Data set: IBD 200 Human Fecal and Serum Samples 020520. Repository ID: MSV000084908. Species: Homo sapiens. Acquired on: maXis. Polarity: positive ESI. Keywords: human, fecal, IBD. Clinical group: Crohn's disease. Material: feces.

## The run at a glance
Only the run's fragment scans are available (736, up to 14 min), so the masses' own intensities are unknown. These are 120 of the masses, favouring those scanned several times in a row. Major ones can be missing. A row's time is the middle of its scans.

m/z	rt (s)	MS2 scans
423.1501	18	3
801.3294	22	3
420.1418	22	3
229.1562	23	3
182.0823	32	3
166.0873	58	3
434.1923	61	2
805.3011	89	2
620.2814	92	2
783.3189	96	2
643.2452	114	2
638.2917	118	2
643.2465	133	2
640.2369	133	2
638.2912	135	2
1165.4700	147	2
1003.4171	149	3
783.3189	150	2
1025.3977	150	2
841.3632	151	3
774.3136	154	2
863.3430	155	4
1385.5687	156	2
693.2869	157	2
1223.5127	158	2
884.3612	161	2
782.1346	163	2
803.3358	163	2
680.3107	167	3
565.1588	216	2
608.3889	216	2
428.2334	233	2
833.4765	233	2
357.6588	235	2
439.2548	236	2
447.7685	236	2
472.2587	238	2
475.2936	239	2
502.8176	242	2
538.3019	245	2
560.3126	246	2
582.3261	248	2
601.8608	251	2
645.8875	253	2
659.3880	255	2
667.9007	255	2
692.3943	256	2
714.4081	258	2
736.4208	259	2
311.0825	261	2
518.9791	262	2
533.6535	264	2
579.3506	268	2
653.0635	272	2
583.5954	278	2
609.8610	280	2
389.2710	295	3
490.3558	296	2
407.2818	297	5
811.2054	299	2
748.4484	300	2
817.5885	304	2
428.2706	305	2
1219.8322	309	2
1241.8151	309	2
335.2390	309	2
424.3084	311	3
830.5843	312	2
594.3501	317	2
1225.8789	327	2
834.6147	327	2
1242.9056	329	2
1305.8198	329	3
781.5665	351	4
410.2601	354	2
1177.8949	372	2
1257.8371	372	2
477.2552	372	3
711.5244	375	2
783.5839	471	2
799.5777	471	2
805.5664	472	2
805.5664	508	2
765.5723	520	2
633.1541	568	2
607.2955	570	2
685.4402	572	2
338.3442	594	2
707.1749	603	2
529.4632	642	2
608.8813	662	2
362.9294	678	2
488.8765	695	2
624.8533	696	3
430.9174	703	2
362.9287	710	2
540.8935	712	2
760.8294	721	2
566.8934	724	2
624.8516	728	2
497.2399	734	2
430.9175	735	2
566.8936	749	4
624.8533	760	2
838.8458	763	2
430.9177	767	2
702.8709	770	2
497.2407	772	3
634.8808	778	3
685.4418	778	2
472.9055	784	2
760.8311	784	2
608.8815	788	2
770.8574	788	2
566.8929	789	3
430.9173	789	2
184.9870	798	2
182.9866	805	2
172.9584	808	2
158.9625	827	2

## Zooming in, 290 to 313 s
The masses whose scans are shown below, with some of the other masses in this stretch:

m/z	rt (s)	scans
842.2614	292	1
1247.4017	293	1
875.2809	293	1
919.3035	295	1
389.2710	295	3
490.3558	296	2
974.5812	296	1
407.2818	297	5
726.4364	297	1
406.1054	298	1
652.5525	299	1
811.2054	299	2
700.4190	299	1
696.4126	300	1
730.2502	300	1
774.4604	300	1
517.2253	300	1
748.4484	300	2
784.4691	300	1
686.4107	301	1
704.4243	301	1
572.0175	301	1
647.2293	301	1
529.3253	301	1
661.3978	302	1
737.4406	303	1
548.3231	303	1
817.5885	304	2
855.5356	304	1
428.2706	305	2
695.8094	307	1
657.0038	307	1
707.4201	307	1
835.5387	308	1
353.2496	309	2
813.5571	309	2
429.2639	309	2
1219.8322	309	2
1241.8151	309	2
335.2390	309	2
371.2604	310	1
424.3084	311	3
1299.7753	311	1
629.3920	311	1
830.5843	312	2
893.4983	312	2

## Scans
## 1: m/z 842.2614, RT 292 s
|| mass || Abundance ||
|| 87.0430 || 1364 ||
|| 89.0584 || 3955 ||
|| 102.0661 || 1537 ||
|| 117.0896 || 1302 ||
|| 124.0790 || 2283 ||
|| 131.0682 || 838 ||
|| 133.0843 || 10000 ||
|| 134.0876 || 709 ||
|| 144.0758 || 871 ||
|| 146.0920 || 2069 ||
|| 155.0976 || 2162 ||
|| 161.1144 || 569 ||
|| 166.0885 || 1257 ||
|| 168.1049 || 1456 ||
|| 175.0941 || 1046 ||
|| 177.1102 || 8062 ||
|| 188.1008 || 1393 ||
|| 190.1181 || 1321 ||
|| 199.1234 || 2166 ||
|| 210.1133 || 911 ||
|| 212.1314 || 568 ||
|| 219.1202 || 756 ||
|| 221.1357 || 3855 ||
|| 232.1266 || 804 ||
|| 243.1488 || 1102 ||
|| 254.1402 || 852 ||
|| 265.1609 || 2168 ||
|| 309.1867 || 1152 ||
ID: Small ions: 146.0920 C5H12N3O2+, 102.0661 C3H8N3O+.

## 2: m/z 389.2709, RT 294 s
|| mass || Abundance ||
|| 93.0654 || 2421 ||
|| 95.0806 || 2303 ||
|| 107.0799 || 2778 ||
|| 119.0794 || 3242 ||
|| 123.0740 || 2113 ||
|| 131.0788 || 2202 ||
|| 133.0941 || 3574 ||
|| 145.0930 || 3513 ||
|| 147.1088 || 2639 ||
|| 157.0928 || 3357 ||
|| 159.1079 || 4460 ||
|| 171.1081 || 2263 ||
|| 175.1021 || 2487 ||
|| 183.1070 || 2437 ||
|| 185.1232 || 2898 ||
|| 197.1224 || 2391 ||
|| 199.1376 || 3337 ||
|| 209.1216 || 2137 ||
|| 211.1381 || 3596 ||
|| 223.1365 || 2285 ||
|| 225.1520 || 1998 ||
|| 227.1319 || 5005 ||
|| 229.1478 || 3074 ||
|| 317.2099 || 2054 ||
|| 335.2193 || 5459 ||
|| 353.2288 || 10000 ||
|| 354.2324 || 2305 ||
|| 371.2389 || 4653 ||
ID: Ion formula C24H37O4+; adduct and structure open. A better scan would help confirm this. Much of the strong signal is not assigned to this ion.

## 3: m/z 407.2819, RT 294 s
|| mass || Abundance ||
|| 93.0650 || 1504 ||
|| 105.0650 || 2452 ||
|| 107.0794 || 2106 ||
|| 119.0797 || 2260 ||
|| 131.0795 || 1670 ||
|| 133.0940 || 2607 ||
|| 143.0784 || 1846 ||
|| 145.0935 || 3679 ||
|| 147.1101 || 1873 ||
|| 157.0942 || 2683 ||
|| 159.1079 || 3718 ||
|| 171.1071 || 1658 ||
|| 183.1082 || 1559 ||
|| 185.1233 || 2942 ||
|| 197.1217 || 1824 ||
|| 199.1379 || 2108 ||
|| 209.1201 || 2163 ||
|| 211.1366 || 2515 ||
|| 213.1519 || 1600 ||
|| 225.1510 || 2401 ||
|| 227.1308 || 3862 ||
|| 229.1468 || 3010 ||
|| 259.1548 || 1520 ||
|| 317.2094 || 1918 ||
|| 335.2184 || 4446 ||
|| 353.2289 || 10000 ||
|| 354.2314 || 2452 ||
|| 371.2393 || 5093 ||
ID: Ion formula C24H39O5+; adduct and structure open. A better scan would help confirm this. Much of the strong signal is not assigned to this ion.

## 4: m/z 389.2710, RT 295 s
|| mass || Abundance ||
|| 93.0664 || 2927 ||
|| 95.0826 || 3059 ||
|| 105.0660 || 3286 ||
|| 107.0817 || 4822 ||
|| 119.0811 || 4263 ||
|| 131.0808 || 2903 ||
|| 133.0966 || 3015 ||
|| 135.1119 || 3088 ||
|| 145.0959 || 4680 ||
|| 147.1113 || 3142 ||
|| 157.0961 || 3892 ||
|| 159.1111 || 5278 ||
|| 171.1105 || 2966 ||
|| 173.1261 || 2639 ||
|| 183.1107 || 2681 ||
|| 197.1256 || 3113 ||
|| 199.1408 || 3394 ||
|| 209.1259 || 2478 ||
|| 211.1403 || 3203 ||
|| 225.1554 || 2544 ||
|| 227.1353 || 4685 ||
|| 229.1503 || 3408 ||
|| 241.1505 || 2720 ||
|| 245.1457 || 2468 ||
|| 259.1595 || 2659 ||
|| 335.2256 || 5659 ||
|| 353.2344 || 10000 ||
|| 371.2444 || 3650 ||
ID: Ion formula C24H37O4+; adduct and structure open. A better scan would help confirm this. Much of the strong signal is not assigned to this ion.

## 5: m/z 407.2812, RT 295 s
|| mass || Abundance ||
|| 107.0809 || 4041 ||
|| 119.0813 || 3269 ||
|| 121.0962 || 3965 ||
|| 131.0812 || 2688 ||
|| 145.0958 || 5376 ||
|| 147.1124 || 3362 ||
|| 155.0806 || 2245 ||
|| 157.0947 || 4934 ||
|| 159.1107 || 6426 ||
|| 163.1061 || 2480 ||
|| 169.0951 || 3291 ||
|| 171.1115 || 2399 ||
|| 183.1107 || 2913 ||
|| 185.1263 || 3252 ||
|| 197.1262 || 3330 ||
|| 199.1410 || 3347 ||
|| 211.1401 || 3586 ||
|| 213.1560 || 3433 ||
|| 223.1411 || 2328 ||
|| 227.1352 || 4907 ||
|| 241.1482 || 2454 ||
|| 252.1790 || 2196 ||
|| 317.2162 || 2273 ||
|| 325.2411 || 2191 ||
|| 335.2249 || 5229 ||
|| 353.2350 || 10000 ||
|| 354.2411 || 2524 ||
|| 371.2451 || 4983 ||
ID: Small ions: 147.1124 C6H15N2O2+, 131.0812 C5H11N2O2+, 119.0813 C4H11N2O2+, 107.0809 C3H11N2O2+.

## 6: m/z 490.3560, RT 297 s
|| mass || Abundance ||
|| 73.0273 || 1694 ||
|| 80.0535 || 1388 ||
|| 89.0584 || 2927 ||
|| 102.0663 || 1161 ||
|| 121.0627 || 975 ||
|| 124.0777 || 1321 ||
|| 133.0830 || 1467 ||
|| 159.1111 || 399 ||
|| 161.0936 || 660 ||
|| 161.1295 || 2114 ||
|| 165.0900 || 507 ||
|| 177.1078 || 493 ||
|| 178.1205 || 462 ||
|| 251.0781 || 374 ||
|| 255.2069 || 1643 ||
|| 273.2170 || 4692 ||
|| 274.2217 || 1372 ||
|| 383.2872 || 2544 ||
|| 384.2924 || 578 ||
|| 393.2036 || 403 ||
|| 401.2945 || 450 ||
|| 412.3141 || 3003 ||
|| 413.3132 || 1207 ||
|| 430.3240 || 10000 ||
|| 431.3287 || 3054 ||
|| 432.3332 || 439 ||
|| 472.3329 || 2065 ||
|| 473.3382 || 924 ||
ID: Ion formula C29H48NO5+; adduct and structure open. A better scan would help confirm this. Much of the strong signal is not assigned to this ion.

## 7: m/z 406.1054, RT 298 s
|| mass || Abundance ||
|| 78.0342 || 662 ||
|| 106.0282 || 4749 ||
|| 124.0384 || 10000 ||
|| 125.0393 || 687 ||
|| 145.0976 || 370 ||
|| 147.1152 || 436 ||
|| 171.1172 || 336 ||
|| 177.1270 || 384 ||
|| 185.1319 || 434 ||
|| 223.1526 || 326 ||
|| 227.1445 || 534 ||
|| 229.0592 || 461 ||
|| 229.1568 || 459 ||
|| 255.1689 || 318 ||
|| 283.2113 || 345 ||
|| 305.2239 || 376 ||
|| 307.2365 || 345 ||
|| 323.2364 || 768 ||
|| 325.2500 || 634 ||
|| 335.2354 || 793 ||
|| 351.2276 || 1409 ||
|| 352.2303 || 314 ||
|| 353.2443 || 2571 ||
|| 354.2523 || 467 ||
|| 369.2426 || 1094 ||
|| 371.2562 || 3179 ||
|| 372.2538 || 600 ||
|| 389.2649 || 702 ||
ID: Small ions: 106.0282 C6H4NO+, 78.0342 C5H4N+.

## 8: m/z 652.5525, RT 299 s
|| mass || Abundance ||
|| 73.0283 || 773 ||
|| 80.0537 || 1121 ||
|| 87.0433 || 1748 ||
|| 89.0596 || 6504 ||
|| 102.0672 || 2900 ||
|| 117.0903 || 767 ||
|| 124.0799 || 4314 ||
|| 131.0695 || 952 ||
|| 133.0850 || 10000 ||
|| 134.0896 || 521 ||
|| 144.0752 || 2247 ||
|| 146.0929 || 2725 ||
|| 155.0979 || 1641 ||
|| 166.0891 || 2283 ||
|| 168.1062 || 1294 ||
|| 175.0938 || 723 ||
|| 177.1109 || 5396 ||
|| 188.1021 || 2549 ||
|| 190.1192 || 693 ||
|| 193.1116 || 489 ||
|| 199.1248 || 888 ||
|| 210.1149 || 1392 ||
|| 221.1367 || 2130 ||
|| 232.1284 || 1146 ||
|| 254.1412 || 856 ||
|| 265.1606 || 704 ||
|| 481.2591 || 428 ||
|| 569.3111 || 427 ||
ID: Small ions: 89.0596 C4H9O2+, 73.0283 C3H5O2+. Often a marker: 89.0596 (polyethylene glycol unit); isomers are possible.

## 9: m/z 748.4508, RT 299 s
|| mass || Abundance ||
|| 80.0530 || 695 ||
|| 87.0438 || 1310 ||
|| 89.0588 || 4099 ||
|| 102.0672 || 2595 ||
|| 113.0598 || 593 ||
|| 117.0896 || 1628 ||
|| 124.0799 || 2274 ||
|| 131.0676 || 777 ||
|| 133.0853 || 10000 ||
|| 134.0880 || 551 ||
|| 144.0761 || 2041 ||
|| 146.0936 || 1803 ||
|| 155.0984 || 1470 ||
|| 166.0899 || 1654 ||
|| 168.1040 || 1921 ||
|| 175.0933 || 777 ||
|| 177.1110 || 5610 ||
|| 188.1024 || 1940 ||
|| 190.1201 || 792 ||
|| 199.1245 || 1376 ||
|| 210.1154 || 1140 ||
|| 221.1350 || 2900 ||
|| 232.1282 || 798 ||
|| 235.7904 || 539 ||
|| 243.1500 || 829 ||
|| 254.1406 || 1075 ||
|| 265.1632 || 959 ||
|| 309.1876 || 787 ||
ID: Tentative composition C32H66N3O16+.
Assigned peaks: 87.0438 C4H7O2+ | 89.0588 C4H9O2+ | 113.0598 C6H9O2+ | 133.0853 C6H13O3+ | 144.0761 C5H10N3O2+ | 188.1024 C7H14N3O3+ | 210.1154 C14H14N2+• | 232.1282 C9H18N3O4+ | 254.1406 C16H18N2O+•
Ranked candidates for C32H65N3O16 [M+H]+: [N-]=[N+]=NCCOCCOCCOCCOCCOCCOCCOCCOCCOCCOCCOCCOCCOCCOCCOCCO (46%) | none of these (54%)

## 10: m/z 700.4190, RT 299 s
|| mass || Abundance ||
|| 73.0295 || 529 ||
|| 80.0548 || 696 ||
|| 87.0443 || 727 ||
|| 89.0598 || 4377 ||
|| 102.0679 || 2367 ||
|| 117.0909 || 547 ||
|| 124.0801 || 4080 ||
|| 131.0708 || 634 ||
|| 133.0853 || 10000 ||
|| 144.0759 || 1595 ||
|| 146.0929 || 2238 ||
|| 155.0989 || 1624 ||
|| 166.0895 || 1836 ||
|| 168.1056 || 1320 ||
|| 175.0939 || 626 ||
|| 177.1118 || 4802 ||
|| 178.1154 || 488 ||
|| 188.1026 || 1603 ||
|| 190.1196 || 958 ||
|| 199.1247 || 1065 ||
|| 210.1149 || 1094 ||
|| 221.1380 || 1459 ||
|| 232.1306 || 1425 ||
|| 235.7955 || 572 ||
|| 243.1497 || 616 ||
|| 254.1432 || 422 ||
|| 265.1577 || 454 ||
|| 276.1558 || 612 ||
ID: Small ions: 133.0853 C6H13O3+, 117.0909 C6H13O2+, 89.0598 C4H9O2+, 87.0443 C4H7O2+. Often a marker: 133.0853 (polyethylene glycol unit), 89.0598 (polyethylene glycol unit); isomers are possible.

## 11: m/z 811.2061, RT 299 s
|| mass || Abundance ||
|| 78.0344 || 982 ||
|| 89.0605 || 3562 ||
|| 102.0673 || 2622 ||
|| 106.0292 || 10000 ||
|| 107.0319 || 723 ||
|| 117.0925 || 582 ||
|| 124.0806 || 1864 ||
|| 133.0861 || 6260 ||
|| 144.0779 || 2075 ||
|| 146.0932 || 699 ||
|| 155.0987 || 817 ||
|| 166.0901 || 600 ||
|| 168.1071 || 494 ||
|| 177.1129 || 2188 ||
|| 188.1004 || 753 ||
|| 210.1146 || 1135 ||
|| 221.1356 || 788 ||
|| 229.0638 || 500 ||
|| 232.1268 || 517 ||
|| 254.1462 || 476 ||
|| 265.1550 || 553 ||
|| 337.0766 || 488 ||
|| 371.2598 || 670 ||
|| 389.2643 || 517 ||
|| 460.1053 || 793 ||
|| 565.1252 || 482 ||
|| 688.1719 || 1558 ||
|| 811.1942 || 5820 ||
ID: Tentatively inositol hexanicotinate, O=C(OC1C(OC(=O)c2cccnc2)C(OC(=O)c2cccnc2)C(OC(=O)c2cccnc2)C(OC(=O)c2cccnc2)C1OC(=O)c1cccnc1)c1cccnc1 (C42H30N6O12, [M+H]+).
Assigned peaks: 78.0344 C5H4N+ | 106.0292 C6H4NO+ | 210.1146 C14H14N2+• | 229.0638 C17H9O+ | 688.1719 C41H26N3O8+ loss of CH5N3O4 | 811.1942 C42H31N6O12+ (precursor)
Ranked candidates for C42H30N6O12 [M+H]+: inositol hexanicotinate, O=C(OC1C(OC(=O)c2cccnc2)C(OC(=O)c2cccnc2)C(OC(=O)c2cccnc2)C(OC(=O)c2cccnc2)C1OC(=O)c1cccnc1)c1cccnc1 (56%) | O=C(OC1C(OC(=O)c2cccnc2)C(OC(=O)c2cccnc2)C(OC(=O)c2cccnc2)C(OC(=O)c2cccnc2)C1OC(=O)c1cccnc1)c1ccncc1 (9%) | O=C(OC1C(OC(=O)c2cccnc2)C(OC(=O)c2cccnc2)C(OC(=O)c2ccccn2)C(OC(=O)c2cccnc2)C1OC(=O)c1cccnc1)c1cccnc1 (8%) | none of these (27%)

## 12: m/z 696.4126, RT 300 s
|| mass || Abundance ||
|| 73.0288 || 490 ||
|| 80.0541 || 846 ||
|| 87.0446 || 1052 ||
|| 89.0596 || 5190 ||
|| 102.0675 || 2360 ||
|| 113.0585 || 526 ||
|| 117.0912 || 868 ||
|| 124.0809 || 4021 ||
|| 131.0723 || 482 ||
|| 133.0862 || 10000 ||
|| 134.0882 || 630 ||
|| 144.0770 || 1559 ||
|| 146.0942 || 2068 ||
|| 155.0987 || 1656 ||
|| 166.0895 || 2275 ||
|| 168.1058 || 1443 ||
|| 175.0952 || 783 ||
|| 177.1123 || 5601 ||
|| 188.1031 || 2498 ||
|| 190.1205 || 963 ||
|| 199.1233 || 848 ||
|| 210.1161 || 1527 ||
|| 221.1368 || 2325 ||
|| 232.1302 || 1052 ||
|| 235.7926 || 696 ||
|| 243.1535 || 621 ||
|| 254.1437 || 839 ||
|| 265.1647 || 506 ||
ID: Small ions: 144.0770 C5H10N3O2+, 133.0862 C6H13O3+, 117.0912 C6H13O2+, 89.0596 C4H9O2+. Often a marker: 133.0862 (polyethylene glycol unit), 89.0596 (polyethylene glycol unit); isomers are possible.

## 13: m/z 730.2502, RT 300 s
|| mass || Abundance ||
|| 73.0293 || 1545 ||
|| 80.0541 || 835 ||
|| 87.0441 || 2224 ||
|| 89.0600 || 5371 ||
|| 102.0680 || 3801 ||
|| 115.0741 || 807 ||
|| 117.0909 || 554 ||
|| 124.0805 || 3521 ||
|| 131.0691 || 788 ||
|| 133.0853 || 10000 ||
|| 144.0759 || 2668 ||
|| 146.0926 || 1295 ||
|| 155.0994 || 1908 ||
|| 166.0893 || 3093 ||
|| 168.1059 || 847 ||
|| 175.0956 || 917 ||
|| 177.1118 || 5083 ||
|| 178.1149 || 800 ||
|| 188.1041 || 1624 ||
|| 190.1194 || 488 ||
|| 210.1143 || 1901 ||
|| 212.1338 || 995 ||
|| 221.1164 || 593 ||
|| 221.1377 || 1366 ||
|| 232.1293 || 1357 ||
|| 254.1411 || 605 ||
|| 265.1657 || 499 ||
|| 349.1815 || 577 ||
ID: Small ions: 146.0926 C5H12N3O2+, 133.0853 C6H13O3+, 117.0909 C6H13O2+, 89.0600 C4H9O2+, 87.0441 C4H7O2+. Often a marker: 133.0853 (polyethylene glycol unit), 89.0600 (polyethylene glycol unit); isomers are possible.

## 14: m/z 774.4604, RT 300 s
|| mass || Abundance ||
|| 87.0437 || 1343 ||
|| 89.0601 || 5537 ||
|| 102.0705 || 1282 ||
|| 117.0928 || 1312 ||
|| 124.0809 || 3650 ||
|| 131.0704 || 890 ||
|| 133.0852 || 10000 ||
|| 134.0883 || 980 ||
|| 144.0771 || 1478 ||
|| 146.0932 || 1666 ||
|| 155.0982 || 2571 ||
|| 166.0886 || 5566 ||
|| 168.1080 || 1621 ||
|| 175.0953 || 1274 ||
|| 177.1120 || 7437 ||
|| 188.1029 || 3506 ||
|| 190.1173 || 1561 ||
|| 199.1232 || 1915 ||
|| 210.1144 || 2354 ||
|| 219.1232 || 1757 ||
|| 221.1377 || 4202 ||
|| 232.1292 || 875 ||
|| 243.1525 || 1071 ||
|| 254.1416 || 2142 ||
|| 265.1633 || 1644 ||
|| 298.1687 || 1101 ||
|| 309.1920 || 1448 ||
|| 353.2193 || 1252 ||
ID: Small ions: 133.0852 C6H13O3+, 131.0704 C6H11O3+, 89.0601 C4H9O2+, 87.0437 C4H7O2+. Often a marker: 133.0852 (polyethylene glycol unit), 89.0601 (polyethylene glycol unit); isomers are possible.

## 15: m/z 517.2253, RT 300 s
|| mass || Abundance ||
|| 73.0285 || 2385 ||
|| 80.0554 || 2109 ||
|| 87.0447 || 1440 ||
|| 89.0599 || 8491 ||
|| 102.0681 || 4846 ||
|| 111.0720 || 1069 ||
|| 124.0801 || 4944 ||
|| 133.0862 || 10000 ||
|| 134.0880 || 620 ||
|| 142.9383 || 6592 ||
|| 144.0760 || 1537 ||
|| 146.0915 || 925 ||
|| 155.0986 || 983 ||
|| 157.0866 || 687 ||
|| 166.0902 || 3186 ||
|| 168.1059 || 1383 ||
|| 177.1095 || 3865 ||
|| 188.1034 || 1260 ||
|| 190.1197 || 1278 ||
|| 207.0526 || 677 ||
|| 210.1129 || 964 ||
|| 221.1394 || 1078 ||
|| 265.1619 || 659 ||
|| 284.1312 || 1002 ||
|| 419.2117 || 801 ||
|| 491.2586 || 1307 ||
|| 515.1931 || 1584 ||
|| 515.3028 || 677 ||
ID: Small ions: 133.0862 C6H13O3+, 89.0599 C4H9O2+, 73.0285 C3H5O2+. Often a marker: 133.0862 (polyethylene glycol unit), 89.0599 (polyethylene glycol unit); isomers are possible.

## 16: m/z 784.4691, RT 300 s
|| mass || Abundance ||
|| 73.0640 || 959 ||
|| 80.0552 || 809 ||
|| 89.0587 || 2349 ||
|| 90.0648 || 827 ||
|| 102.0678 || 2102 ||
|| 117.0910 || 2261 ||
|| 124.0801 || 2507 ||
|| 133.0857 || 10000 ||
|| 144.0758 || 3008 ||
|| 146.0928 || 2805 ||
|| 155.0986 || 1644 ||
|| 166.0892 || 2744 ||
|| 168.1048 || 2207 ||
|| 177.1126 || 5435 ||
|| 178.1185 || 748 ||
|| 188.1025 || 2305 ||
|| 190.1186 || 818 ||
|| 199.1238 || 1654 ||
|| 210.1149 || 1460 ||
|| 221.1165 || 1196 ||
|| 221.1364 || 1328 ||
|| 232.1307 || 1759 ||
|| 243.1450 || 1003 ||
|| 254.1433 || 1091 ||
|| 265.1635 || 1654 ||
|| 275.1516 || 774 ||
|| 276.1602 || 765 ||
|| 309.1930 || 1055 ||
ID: Small ions: 133.0857 C6H13O3+, 117.0910 C6H13O2+. Often a marker: 133.0857 (polyethylene glycol unit); isomers are possible.

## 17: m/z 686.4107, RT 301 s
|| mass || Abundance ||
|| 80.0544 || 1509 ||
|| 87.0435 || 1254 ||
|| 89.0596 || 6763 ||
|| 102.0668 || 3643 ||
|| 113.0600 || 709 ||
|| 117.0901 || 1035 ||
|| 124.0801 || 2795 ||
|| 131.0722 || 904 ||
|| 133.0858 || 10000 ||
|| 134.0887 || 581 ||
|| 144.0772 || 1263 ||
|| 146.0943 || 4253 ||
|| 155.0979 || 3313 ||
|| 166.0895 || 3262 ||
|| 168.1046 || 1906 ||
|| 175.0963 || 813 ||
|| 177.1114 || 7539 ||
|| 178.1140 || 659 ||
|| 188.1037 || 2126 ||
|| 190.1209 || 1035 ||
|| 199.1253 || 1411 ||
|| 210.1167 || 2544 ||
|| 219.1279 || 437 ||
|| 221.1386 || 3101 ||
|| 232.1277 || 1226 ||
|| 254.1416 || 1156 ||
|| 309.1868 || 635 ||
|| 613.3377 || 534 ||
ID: Small ions: 133.0858 C6H13O3+, 113.0600 C6H9O2+, 89.0596 C4H9O2+, 87.0435 C4H7O2+. Often a marker: 133.0858 (polyethylene glycol unit), 89.0596 (polyethylene glycol unit); isomers are possible.

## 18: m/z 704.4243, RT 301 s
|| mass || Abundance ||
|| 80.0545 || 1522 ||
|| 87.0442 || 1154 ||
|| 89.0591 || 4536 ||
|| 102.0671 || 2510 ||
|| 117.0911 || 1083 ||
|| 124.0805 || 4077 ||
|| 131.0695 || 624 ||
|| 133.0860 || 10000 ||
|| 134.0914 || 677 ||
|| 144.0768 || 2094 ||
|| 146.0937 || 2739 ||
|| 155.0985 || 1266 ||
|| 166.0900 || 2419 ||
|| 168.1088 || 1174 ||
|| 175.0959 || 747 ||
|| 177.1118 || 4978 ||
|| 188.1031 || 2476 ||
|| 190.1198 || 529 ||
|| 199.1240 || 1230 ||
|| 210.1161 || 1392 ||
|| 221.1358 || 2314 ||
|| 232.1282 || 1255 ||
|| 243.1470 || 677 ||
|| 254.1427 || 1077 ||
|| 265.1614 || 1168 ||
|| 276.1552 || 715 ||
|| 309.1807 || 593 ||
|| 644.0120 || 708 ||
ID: Small ions: 144.0768 C5H10N3O2+, 133.0860 C6H13O3+, 117.0911 C6H13O2+, 89.0591 C4H9O2+, 87.0442 C4H7O2+. Often a marker: 133.0860 (polyethylene glycol unit), 89.0591 (polyethylene glycol unit); isomers are possible.

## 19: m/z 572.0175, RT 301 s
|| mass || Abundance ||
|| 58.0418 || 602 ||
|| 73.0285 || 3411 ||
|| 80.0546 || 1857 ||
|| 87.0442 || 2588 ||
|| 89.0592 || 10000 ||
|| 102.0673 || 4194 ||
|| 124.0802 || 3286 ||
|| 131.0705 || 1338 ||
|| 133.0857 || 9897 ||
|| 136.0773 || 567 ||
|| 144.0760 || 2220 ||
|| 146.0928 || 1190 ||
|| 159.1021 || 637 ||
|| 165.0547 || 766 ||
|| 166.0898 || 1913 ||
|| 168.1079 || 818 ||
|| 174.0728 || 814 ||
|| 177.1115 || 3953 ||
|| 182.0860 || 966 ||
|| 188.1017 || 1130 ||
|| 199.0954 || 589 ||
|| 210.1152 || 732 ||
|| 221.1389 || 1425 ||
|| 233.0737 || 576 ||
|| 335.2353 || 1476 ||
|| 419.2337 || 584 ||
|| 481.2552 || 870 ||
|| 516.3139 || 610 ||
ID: Small ions: 144.0760 C5H10N3O2+, 133.0857 C6H13O3+, 131.0705 C6H11O3+, 89.0592 C4H9O2+, 87.0442 C4H7O2+, 73.0285 C3H5O2+. Often a marker: 133.0857 (polyethylene glycol unit), 89.0592 (polyethylene glycol unit); isomers are possible.

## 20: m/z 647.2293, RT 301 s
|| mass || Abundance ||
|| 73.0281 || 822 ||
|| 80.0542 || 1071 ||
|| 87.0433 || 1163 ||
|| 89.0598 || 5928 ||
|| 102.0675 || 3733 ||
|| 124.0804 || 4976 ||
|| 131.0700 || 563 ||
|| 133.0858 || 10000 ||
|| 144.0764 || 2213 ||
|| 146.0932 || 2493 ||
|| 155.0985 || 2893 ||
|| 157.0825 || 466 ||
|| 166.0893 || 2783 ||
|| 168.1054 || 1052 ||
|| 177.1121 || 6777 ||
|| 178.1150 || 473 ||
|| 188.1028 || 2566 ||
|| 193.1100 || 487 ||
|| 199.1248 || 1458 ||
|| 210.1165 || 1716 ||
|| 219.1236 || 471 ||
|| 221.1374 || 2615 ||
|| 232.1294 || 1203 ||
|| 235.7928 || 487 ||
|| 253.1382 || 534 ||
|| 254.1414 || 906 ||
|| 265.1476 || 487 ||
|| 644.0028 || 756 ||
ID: Small ions: 144.0764 C5H10N3O2+, 133.0858 C6H13O3+, 131.0700 C6H11O3+, 89.0598 C4H9O2+, 73.0281 C3H5O2+. Often a marker: 133.0858 (polyethylene glycol unit), 89.0598 (polyethylene glycol unit); isomers are possible.

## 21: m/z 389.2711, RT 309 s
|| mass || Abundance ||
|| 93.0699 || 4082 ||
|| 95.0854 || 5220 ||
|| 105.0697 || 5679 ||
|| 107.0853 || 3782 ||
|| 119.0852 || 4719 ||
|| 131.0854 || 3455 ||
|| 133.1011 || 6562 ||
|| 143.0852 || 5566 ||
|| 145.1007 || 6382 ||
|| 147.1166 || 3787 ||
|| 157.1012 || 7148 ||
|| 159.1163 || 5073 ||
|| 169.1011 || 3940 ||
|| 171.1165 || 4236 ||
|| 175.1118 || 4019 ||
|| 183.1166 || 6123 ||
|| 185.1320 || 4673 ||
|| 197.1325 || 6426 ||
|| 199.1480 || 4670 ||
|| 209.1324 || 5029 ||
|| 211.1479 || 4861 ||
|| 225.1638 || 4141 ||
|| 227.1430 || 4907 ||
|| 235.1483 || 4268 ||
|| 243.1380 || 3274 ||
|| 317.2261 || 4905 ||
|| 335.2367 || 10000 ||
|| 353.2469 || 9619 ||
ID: Ion formula C24H37O4+; adduct and structure open. Likely class: Steroids and steroid derivatives. Possibly formed in the source.
Assigned peaks: 93.0699 C7H9+ | 95.0854 C7H11+ | 105.0697 C8H9+ | 107.0853 C8H11+ | 119.0852 C9H11+ | 131.0854 C10H11+ | 133.1011 C10H13+ | 143.0852 C11H11+ | 145.1007 C11H13+ | 147.1166 C11H15+ | 157.1012 C12H13+ | 159.1163 C12H15+ | 169.1011 C13H13+ | 171.1165 C13H15+ | 175.1118 C12H15O+ | 183.1166 C14H15+ | 185.1320 C14H17+ | 197.1325 C15H17+ loss of C9H20O4 | 199.1480 C15H19+ loss of C9H18O4 | 209.1324 C16H17+ | 211.1479 C16H19+ loss of C8H18O4 | 225.1638 C17H21+ loss of C7H16O4 | 227.1430 C16H19O+ loss of C8H18O3 | 243.1380 C16H19O2+ loss of C8H18O2 | 317.2261 C24H29+ | 335.2367 C24H31O+ loss of 3 H2O | 353.2469 C24H33O2+ loss of 2 H2O

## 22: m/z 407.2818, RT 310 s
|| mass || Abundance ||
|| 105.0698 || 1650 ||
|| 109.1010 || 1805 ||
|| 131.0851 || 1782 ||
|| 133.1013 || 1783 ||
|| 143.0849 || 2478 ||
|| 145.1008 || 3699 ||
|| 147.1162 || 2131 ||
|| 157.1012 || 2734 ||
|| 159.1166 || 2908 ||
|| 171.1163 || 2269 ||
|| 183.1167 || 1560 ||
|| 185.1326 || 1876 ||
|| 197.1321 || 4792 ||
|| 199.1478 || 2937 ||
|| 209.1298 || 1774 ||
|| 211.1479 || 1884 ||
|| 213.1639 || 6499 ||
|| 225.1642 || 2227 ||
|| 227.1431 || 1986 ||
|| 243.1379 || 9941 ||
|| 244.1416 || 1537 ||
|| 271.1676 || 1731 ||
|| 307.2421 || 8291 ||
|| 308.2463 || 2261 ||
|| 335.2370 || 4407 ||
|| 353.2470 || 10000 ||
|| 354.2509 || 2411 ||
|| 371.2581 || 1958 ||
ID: Putatively 3-alpha-7-beta-12-keto (C24H38O5, [M+H]+): CC(CCC(=O)O)C1CCC2C3C(O)CC4CC(O)CCC4(C)C3CC(=O)C12C.
Assigned peaks: 105.0698 C8H9+ | 109.1010 C8H13+ | 131.0851 C10H11+ | 133.1013 C10H13+ | 143.0849 C11H11+ | 145.1008 C11H13+ | 147.1162 C11H15+ | 157.1012 C12H13+ | 159.1166 C12H15+ | 171.1163 C13H15+ | 183.1167 C14H15+ | 185.1326 C14H17+ | 197.1321 C15H17+ | 199.1478 C15H19+ | 211.1479 C16H19+ | 213.1639 C16H21+ loss of C8H18O5 | 307.2421 C23H31+ | 335.2370 C24H31O+ | 353.2470 C24H33O2+ loss of 3 H2O | 371.2581 C24H35O3+ loss of 2 H2O

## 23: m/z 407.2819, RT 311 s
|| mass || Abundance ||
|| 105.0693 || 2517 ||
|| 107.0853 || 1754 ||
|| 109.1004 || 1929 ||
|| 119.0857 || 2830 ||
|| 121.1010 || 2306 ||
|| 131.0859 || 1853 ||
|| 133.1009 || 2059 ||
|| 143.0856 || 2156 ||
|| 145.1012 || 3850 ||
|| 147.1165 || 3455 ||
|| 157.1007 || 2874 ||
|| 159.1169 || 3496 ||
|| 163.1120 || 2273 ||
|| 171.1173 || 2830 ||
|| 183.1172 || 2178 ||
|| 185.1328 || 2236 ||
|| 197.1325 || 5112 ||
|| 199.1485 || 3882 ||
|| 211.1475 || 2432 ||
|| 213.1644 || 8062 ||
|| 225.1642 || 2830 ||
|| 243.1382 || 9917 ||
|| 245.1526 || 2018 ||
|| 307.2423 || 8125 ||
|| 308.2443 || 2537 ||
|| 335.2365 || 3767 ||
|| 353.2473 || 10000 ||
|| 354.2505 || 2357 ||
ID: 3-alpha-7-beta-12-keto, C24H38O5, [M+H]+, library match (level 2). SMILES CC(CCC(=O)O)C1CCC2C3C(O)CC4CC(O)CCC4(C)C3CC(=O)C12C.
Assigned peaks: 105.0693 C8H9+ | 107.0853 C8H11+ | 109.1004 C8H13+ | 119.0857 C9H11+ | 121.1010 C9H13+ | 131.0859 C10H11+ | 133.1009 C10H13+ | 143.0856 C11H11+ | 145.1012 C11H13+ | 147.1165 C11H15+ | 157.1007 C12H13+ | 159.1169 C12H15+ | 163.1120 C11H15O+ | 171.1173 C13H15+ | 183.1172 C14H15+ | 185.1328 C14H17+ | 197.1325 C15H17+ | 199.1485 C15H19+ | 211.1475 C16H19+ | 213.1644 C16H21+ loss of C8H18O5 | 245.1526 C16H21O2+ loss of C8H18O3 | 307.2423 C23H31+ | 335.2365 C24H31O+ | 353.2473 C24H33O2+ loss of 3 H2O

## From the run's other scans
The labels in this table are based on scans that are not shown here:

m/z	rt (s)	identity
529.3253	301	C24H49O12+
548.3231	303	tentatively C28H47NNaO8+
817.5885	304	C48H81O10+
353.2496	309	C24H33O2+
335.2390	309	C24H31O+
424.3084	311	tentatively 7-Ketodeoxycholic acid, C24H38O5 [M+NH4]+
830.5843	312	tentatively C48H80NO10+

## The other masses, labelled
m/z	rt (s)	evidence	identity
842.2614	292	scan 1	unlabelled
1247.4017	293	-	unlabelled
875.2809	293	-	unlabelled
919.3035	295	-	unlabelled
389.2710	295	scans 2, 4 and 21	probably C24H37O4+ (the spectrum may be mixed)
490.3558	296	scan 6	probably C29H48NO5+ (the spectrum may be mixed)
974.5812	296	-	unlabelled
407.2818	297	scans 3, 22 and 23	putatively 3-alpha-7-beta-12-keto, C24H38O5 [M+H]+
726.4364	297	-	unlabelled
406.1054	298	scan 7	unlabelled
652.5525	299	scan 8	unlabelled
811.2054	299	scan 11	tentatively inositol hexanicotinate, C42H30N6O12 [M+H]+
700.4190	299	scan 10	unlabelled
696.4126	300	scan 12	unlabelled
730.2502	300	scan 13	unlabelled
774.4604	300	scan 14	unlabelled
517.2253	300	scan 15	unlabelled
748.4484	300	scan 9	tentatively C32H66N3O16+
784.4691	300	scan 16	unlabelled
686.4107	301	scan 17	unlabelled
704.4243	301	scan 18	unlabelled
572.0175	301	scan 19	unlabelled
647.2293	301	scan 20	unlabelled
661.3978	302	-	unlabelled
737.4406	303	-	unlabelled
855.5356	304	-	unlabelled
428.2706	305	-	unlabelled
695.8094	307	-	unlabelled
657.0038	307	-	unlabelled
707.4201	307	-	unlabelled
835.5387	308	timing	probably [2M+Na]+ of the molecule that gives 424.3084 (tentatively 7-Ketodeoxycholic acid)
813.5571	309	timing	probably [2M+H]+ of the molecule that gives 424.3084 (tentatively 7-Ketodeoxycholic acid)
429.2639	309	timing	probably [M+Na]+ of the molecule that gives 424.3084 (tentatively 7-Ketodeoxycholic acid)
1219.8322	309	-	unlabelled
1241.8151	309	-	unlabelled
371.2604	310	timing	probably [M+H-2H2O]+ of the molecule that gives 424.3084 (tentatively 7-Ketodeoxycholic acid)
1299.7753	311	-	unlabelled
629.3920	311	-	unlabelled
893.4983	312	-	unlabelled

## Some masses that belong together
- At 311 s, 5 masses probably come from one molecule, tentatively 7-Ketodeoxycholic acid (C24H38O5): 424.3084 [M+NH4]+, 429.2639 [M+Na]+, 371.2604 [M+H-2H2O]+, 813.5571 [2M+H]+ and 835.5387 [2M+Na]+.